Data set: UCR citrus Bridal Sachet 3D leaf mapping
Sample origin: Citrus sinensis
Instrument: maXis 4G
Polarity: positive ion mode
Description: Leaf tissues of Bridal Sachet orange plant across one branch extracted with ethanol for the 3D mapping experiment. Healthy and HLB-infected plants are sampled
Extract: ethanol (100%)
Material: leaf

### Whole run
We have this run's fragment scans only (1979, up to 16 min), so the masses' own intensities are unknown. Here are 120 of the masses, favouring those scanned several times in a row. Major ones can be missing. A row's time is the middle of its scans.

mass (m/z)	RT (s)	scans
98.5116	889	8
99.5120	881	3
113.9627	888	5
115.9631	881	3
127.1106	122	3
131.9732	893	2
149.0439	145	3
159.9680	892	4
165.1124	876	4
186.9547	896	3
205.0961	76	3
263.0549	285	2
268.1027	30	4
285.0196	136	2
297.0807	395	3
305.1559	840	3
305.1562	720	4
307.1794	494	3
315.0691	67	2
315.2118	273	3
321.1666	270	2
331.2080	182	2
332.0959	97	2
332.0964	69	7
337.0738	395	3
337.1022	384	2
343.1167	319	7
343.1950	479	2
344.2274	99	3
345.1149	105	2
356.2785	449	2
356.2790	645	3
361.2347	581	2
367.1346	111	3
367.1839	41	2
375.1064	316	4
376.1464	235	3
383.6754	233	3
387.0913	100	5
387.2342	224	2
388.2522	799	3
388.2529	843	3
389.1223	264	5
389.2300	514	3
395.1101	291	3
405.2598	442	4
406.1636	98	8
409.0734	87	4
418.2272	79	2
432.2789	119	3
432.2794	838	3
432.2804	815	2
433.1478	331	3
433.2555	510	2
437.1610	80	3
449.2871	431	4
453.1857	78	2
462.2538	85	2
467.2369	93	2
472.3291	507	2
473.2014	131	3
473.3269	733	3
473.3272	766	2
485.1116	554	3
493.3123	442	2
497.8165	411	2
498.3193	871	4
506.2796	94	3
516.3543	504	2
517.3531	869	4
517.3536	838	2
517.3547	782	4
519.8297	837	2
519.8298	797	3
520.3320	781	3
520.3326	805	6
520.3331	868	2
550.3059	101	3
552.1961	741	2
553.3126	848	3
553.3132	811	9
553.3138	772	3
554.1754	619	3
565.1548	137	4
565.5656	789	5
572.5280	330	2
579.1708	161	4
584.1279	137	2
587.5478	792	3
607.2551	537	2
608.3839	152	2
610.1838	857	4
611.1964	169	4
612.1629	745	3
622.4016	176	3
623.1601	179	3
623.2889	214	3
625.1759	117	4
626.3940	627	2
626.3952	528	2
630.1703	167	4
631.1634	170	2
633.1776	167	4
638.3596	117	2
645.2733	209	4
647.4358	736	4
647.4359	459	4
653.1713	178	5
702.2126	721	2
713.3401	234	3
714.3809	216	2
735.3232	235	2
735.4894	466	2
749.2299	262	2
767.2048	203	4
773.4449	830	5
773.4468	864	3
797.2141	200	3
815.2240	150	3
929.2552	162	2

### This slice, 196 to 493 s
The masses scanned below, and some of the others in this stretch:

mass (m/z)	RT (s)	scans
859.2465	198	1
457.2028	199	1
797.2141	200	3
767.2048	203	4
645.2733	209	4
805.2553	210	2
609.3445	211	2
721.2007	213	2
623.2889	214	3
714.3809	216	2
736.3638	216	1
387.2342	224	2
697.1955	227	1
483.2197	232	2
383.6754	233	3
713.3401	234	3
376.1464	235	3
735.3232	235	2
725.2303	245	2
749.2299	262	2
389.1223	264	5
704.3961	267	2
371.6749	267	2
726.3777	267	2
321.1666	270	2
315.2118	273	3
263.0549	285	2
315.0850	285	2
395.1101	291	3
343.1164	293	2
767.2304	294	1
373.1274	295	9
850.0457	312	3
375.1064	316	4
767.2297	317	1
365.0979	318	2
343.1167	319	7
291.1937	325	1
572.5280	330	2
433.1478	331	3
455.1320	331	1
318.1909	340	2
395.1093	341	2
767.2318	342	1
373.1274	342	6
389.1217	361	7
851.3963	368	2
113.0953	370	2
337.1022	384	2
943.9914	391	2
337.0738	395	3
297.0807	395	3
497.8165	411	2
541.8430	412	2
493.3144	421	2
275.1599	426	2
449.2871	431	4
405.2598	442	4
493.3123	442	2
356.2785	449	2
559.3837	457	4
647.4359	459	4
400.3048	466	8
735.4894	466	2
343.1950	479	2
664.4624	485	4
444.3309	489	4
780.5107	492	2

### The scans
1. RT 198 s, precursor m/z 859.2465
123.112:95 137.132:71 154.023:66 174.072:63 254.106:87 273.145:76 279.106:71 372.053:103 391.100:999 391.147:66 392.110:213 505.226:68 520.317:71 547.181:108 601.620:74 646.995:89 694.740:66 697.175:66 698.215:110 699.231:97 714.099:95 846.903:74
Tentative composition C37H47O23+. This scan alone may not settle the call.
Fragment ions:
  137.132 = C10H17+
  273.145 = C17H21O3+
  279.106 = C11H19O8+
  391.100 = C19H19O9+
  505.226 = C23H37O12+
  646.995 = C22H15O23+

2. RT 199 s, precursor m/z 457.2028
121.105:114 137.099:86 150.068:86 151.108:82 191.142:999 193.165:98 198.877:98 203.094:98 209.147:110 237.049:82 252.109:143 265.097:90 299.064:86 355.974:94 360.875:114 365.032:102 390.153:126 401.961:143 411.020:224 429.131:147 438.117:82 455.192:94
Tentative composition C22H33O10+. This scan alone may not settle the call.
Fragment ions:
  191.142 = C13H19O+

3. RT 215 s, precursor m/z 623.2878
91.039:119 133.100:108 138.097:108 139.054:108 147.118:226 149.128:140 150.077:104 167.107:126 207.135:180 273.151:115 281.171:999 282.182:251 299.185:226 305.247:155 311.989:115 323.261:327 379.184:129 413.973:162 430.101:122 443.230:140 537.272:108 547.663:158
Neutral losses: C12H20O10 to 299.185. Low-mass fragments fit 91.039 C3H7O3+.

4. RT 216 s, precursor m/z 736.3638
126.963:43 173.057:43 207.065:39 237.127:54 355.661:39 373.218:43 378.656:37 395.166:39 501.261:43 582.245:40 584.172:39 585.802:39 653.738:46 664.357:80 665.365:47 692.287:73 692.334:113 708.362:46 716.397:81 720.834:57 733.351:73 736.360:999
C35H51N7NaO9+; most likely C35H51N7O9 as [M+Na]+. No structure assigned. This ion alone may not settle the call.
Fragment ions:
  126.963 = C2NaO5+
  708.362 = C34H51N7NaO8+ (loss of CO)
  736.360 = C35H51N7NaO9+ (precursor)

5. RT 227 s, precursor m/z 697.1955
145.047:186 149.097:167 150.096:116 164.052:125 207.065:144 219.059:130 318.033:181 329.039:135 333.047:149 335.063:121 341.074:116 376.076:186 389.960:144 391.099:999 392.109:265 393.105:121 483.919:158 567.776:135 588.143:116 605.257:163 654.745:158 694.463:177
Tentative composition C31H37O18+.
Fragment ions:
  149.097 = C10H13O+
  207.065 = C11H11O4+
  333.047 = C12H13O11+
  391.099 = C19H19O9+

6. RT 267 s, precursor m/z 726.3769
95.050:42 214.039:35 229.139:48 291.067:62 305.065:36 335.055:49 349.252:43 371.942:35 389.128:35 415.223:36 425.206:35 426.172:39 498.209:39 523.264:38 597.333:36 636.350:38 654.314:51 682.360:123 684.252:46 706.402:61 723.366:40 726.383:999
C34H53N7NaO9+; most likely C34H53N7O9 as [M+Na]+. No structure assigned. This scan alone may not settle the call.
Fragment ions:
  95.050 = C6H7O+
  597.333 = C29H46N6NaO6+
  726.383 = C34H53N7NaO9+ (precursor)

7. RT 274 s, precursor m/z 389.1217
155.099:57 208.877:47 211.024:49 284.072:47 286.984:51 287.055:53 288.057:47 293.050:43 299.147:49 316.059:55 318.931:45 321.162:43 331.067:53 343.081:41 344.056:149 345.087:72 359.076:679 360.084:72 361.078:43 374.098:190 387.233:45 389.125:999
C20H21O8+; most likely C20H20O8 as [M+H]+. No structure assigned.
Fragment ions:
  211.024 = C9H7O6+
  287.055 = C15H11O6+
  343.081 = C18H15O7+ (loss of C2H6O)
  359.076 = C18H15O8+ (loss of C2H6)
  389.125 = C20H21O8+ (precursor)

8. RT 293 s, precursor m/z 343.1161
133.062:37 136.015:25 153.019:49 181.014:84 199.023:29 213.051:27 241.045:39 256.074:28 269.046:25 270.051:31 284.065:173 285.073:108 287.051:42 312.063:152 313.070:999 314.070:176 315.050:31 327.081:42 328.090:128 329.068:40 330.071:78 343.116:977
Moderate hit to 6-Demethoxytangeretin, COc1ccc(-c2cc(=O)c3c(OC)cc(OC)c(OC)c3o2)cc1; C19H18O6 as [M+H]+. The formula is firmer than the structure.
Fragment ions:
  153.019 = C7H5O4+
  181.014 = C8H5O5+
  199.023 = C8H7O6+
  285.073 = C16H13O5+ (loss of C3H6O)
  313.070 = C17H13O6+ (loss of C2H6)
  343.116 = C19H19O6+ (precursor)

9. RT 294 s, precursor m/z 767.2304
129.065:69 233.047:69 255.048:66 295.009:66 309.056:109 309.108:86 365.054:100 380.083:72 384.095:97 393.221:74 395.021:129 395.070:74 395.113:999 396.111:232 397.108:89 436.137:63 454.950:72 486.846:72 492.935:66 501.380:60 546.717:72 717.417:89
Tentative composition C40H40NaO14+.
Fragment ions:
  295.009 = C12H7O9+

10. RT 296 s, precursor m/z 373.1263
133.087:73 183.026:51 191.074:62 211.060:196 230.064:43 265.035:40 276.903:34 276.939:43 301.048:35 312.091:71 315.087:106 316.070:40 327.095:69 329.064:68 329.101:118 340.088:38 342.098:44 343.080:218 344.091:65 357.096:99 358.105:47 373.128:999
Tentatively Sinensetin, COc1ccc(-c2cc(=O)c3c(OC)c(OC)c(OC)cc3o2)cc1OC or a related isomer (C20H20O7, [M+H]+).

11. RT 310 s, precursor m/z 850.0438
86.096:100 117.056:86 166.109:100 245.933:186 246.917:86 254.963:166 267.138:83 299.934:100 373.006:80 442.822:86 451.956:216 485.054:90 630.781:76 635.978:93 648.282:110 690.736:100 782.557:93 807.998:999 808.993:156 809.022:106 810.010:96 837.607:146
Neutral losses: C3H6 to 807.998. Low-mass fragments fit 86.096 C5H12N+.

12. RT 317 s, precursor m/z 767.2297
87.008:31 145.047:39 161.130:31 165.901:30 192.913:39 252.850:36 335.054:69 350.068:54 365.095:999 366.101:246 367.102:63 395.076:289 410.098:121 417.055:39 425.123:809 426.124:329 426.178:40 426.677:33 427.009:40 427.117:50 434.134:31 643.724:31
The ion is C40H40NaO14+.
Candidates for C20H20O7 [2M+Na]+, with the chance of each:
  Tangeritin, COc1ccc(-c2cc(=O)c3c(OC)c(OC)c(OC)c(OC)c3o2)cc1 17%
  none of these 83%

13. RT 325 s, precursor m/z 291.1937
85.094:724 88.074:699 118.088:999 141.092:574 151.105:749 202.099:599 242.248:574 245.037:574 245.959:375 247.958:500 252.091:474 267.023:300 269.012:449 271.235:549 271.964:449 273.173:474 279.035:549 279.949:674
Tentative composition C18H27O3+. This scan alone may not settle the call.

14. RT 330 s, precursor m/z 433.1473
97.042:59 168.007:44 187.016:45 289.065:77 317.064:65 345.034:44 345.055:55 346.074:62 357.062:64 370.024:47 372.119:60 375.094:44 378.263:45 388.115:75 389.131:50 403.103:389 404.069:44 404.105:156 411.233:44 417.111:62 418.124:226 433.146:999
C22H25O9+; most likely C22H24O9 as [M+H]+. No structure assigned. This scan alone may not settle the call.
Fragment ions:
  317.064 = C16H13O7+
  403.103 = C20H19O9+ (loss of C2H6)
  433.146 = C22H25O9+ (precursor)

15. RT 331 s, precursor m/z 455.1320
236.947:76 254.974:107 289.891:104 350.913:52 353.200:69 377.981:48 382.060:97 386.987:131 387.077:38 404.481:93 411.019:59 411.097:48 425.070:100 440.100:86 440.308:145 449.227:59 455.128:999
Elutes with scan 14, and together they fit one molecule, C22H24O9, as [M+H]+ there and [M+Na]+ here. The ion is then C22H24NaO9+.

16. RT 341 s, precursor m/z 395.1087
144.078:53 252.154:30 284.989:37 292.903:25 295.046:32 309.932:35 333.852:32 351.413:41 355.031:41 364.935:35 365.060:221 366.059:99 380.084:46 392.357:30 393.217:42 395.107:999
The ion is C20H20NaO7+. This scan alone may not settle the call.

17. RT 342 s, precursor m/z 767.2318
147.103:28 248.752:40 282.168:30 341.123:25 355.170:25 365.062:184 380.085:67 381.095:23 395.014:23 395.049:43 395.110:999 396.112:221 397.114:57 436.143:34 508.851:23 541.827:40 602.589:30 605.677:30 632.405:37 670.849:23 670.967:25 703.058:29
The ion is C40H40NaO14+.

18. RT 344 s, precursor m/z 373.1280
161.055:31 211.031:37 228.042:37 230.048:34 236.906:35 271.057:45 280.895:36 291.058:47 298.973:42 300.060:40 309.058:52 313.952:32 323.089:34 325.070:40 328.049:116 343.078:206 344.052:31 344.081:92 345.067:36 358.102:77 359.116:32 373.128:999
Tentatively Tangeritin, COc1ccc(-c2cc(=O)c3c(OC)c(OC)c(OC)c(OC)c3o2)cc1 or a related isomer (C20H20O7, [M+H]+).

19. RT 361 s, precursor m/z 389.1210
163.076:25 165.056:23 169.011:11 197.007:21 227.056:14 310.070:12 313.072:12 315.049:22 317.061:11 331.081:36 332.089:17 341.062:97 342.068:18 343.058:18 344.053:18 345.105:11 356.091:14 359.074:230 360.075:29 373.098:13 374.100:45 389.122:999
Level 3: C20H20O8 | [M+H]+ | 5-Demethylnobiletin or isomer | COc1ccc(-c2cc(=O)c3c(O)c(OC)c(OC)c(OC)c3o2)cc1OC.
Fragment ions:
  197.007 = C8H5O6+
  227.056 = C10H11O6+
  313.072 = C17H13O6+ (loss of C3H8O2)
  331.081 = C17H15O7+ (loss of C3H6O)
  341.062 = C18H13O7+
  359.074 = C18H15O8+ (loss of C2H6)
  389.122 = C20H21O8+ (precursor)

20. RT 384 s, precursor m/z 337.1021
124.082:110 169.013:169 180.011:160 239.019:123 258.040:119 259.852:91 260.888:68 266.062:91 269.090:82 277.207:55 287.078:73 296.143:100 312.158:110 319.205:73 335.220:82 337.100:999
Tentative composition C18H18NaO5+. This ion alone may not settle the call.

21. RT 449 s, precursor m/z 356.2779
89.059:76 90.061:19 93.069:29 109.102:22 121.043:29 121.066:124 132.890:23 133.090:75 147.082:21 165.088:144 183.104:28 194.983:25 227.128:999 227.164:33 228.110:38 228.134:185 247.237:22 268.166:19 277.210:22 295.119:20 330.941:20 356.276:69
C20H38NO4+; most likely C20H34O4 as [M+NH4]+. No structure assigned.
Fragment ions:
  227.128 = C12H19O4+
  356.276 = C20H38NO4+ (precursor)
Candidates for C20H34O4 [M+NH4]+, with the chance of each:
  CC(C)(C)CC(C)(C)c1ccc(OCCOCCOCCO)cc1 55%
  none of these 45%

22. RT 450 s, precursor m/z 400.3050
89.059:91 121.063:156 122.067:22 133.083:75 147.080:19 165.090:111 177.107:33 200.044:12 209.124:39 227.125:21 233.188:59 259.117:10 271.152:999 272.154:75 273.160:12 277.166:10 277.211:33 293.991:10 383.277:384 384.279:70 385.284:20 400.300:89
[M+NH4]+ of C22H38O5; best candidate, uncertain: Triton X-45(n=4), CC(C)(C)CC(C)(C)c1ccc(OCCOCCOCCOCCO)cc1.
Fragment ions:
  165.090 = C10H13O2+
  271.152 = C14H23O5+
  383.277 = C22H39O5+ (loss of NH3)
  400.300 = C22H42NO5+ (precursor)
Candidates for C22H38O5 [M+NH4]+, with the chance of each:
  Triton X-45(n=4), CC(C)(C)CC(C)(C)c1ccc(OCCOCCOCCOCCO)cc1 68%
  CCCCCC(C)(C)c1ccc(OCCOCCOCCOCCO)cc1 3%
  none of these 29%

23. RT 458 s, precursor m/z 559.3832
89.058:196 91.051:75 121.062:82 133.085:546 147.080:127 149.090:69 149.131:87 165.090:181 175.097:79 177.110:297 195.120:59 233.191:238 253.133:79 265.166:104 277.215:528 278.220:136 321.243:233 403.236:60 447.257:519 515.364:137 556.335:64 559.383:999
C30H55O9+; most likely C30H54O9 as [M+H]+. No structure assigned.
Fragment ions:
  89.058 = C4H9O2+
  133.085 = C6H13O3+
  147.080 = C10H11O+
  149.131 = C11H17+
  165.090 = C10H13O2+
  175.097 = C8H15O4+
  177.110 = C8H17O4+
  233.191 = C16H25O+
  265.166 = C12H25O6+
  277.215 = C18H29O2+
  321.243 = C20H33O3+
  447.257 = C22H39O9+
  559.383 = C30H55O9+ (precursor)
Candidates for C30H54O9 [M+H]+, with the chance of each:
  Anapoe-X-114, CC(C)(C)CC(C)(C)c1ccc(OCCOCCOCCOCCOCCOCCOCCOCCO)cc1 46%
  none of these 54%

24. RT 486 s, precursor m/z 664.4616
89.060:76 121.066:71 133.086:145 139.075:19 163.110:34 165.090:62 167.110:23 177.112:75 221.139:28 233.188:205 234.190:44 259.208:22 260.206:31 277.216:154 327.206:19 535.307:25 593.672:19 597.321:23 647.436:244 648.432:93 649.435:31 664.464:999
The ion is C34H66NO11+. Likely class: Benzene and substituted derivatives.
Fragment ions:
  89.060 = C4H9O2+
  133.086 = C6H13O3+
  139.075 = C8H11O2+
  163.110 = C11H15O+
  165.090 = C10H13O2+
  177.112 = C8H17O4+
  221.139 = C10H21O5+
  233.188 = C16H25O+
  277.216 = C18H29O2+
  535.307 = C26H47O11+
  647.436 = C34H63O11+ (loss of NH3)
  648.432 = C33H62NO11+ (loss of CH4)
  664.464 = C34H66NO11+ (precursor)

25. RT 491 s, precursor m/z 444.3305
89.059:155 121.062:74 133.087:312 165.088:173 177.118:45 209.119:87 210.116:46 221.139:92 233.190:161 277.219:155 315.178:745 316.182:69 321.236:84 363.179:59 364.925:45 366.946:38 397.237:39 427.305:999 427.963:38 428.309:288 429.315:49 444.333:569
The ion is C24H46NO6+.
Fragment ions:
  233.190 = C16H25O+
  315.178 = C16H27O6+
  427.305 = C24H43O6+ (loss of NH3)
  444.333 = C24H46NO6+ (precursor)

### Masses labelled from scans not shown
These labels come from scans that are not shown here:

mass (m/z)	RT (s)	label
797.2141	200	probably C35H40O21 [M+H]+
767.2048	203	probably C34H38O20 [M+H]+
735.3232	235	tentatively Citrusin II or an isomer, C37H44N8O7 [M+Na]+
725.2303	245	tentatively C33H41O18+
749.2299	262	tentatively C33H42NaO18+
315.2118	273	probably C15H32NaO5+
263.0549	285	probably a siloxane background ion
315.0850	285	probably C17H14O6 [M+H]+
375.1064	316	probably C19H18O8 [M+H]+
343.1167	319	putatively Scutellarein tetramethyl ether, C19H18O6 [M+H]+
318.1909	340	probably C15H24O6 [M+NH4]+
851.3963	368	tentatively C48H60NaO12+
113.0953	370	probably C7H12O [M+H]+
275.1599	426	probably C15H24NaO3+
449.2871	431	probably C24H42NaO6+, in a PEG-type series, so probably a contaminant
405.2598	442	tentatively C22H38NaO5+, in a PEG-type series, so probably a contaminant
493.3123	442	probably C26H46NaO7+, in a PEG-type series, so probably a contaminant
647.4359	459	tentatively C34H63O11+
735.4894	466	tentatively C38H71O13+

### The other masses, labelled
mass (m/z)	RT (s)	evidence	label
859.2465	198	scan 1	tentatively C37H47O23+
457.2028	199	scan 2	tentatively C22H33O10+
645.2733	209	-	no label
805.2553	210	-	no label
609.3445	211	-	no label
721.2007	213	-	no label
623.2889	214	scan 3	no label
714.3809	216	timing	probably [M+H]+ of the molecule that gives 736.3638 (C35H51N7O9)
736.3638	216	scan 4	probably C35H51N7O9 [M+Na]+
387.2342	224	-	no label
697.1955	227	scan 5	tentatively C31H37O18+
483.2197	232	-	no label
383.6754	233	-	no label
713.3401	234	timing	probably [M+H]+ of the molecule that gives 735.3232 (tentatively Citrusin II or an isomer)
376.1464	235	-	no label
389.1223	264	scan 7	probably C20H20O8 [M+H]+
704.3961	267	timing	probably [M+H]+ of the molecule that gives 726.3777 (C34H53N7O9)
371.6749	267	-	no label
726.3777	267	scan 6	probably C34H53N7O9 [M+Na]+
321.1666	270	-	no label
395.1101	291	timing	probably [M+Na]+ of the molecule that gives 373.1274 (tentatively Sinensetin or an isomer)
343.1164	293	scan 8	tentatively 6-Demethoxytangeretin or an isomer, C19H18O6 [M+H]+
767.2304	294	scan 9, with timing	probably [2M+Na]+ of the molecule that gives 373.1274 (tentatively Sinensetin or an isomer)
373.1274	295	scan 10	tentatively Sinensetin or an isomer, C20H20O7 [M+H]+
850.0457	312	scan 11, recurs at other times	no label (perhaps background, or a peak's tail)
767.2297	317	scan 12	C40H40NaO14+
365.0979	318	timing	probably [M+Na]+ of the molecule that gives 343.1167 (putatively Scutellarein tetramethyl ether)
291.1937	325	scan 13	tentatively C18H27O3+
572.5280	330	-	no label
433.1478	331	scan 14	probably C22H24O9 [M+H]+
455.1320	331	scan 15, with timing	probably [M+Na]+ of the molecule that gives 433.1478 (C22H24O9)
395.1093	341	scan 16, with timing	probably [M+Na]+ of the molecule that gives 373.1274 (tentatively Tangeritin or an isomer)
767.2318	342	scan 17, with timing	probably [2M+Na]+ of the molecule that gives 373.1274 (tentatively Tangeritin or an isomer)
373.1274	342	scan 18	tentatively Tangeritin or an isomer, C20H20O7 [M+H]+
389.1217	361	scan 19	tentatively 5-Demethylnobiletin or an isomer, C20H20O8 [M+H]+
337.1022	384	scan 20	tentatively C18H18NaO5+
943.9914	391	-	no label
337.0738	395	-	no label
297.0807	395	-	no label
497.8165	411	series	probably an ethoxylated polymer, in a series 44.026 Da apart in neutral mass
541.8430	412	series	probably an ethoxylated polymer, in a series 44.026 Da apart in neutral mass
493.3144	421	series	probably an ethoxylated polymer, in a series 44.026 Da apart in neutral mass
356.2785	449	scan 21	probably C20H34O4 [M+NH4]+
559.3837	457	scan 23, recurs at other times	probably C30H54O9 [M+H]+ (perhaps background, or a peak's tail)
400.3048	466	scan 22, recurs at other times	tentatively Triton X-45(n=4), C22H38O5 [M+NH4]+, usually a lab contaminant (perhaps background, or a peak's tail)
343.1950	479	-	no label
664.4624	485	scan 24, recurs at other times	C34H66NO11+ (perhaps background, or a peak's tail)
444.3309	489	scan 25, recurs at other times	C24H46NO6+ (perhaps background, or a peak's tail)
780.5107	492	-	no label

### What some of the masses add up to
- At 216 s, 2 masses probably come from one molecule, C35H51N7O9: 736.3638 [M+Na]+ and 714.3809 [M+H]+.
- At 235 s, 2 masses probably come from one molecule, tentatively Citrusin II or an isomer (C37H44N8O7): 735.3232 [M+Na]+ and 713.3401 [M+H]+.
- At 267 s, 2 masses probably come from one molecule, C34H53N7O9: 726.3777 [M+Na]+ and 704.3961 [M+H]+.
- At 295 s, 3 masses probably come from one molecule, tentatively Sinensetin or an isomer (C20H20O7): 373.1274 [M+H]+, 395.1101 [M+Na]+ and 767.2304 [2M+Na]+.
- At 319 s, 2 masses probably come from one molecule, putatively Scutellarein tetramethyl ether (C19H18O6): 343.1167 [M+H]+ and 365.0979 [M+Na]+.
- At 331 s, 2 masses probably come from one molecule, C22H24O9: 433.1478 [M+H]+ and 455.1320 [M+Na]+.
- At 342 s, 3 masses probably come from one molecule, tentatively Tangeritin or an isomer (C20H20O7): 373.1274 [M+H]+, 395.1093 [M+Na]+ and 767.2318 [2M+Na]+.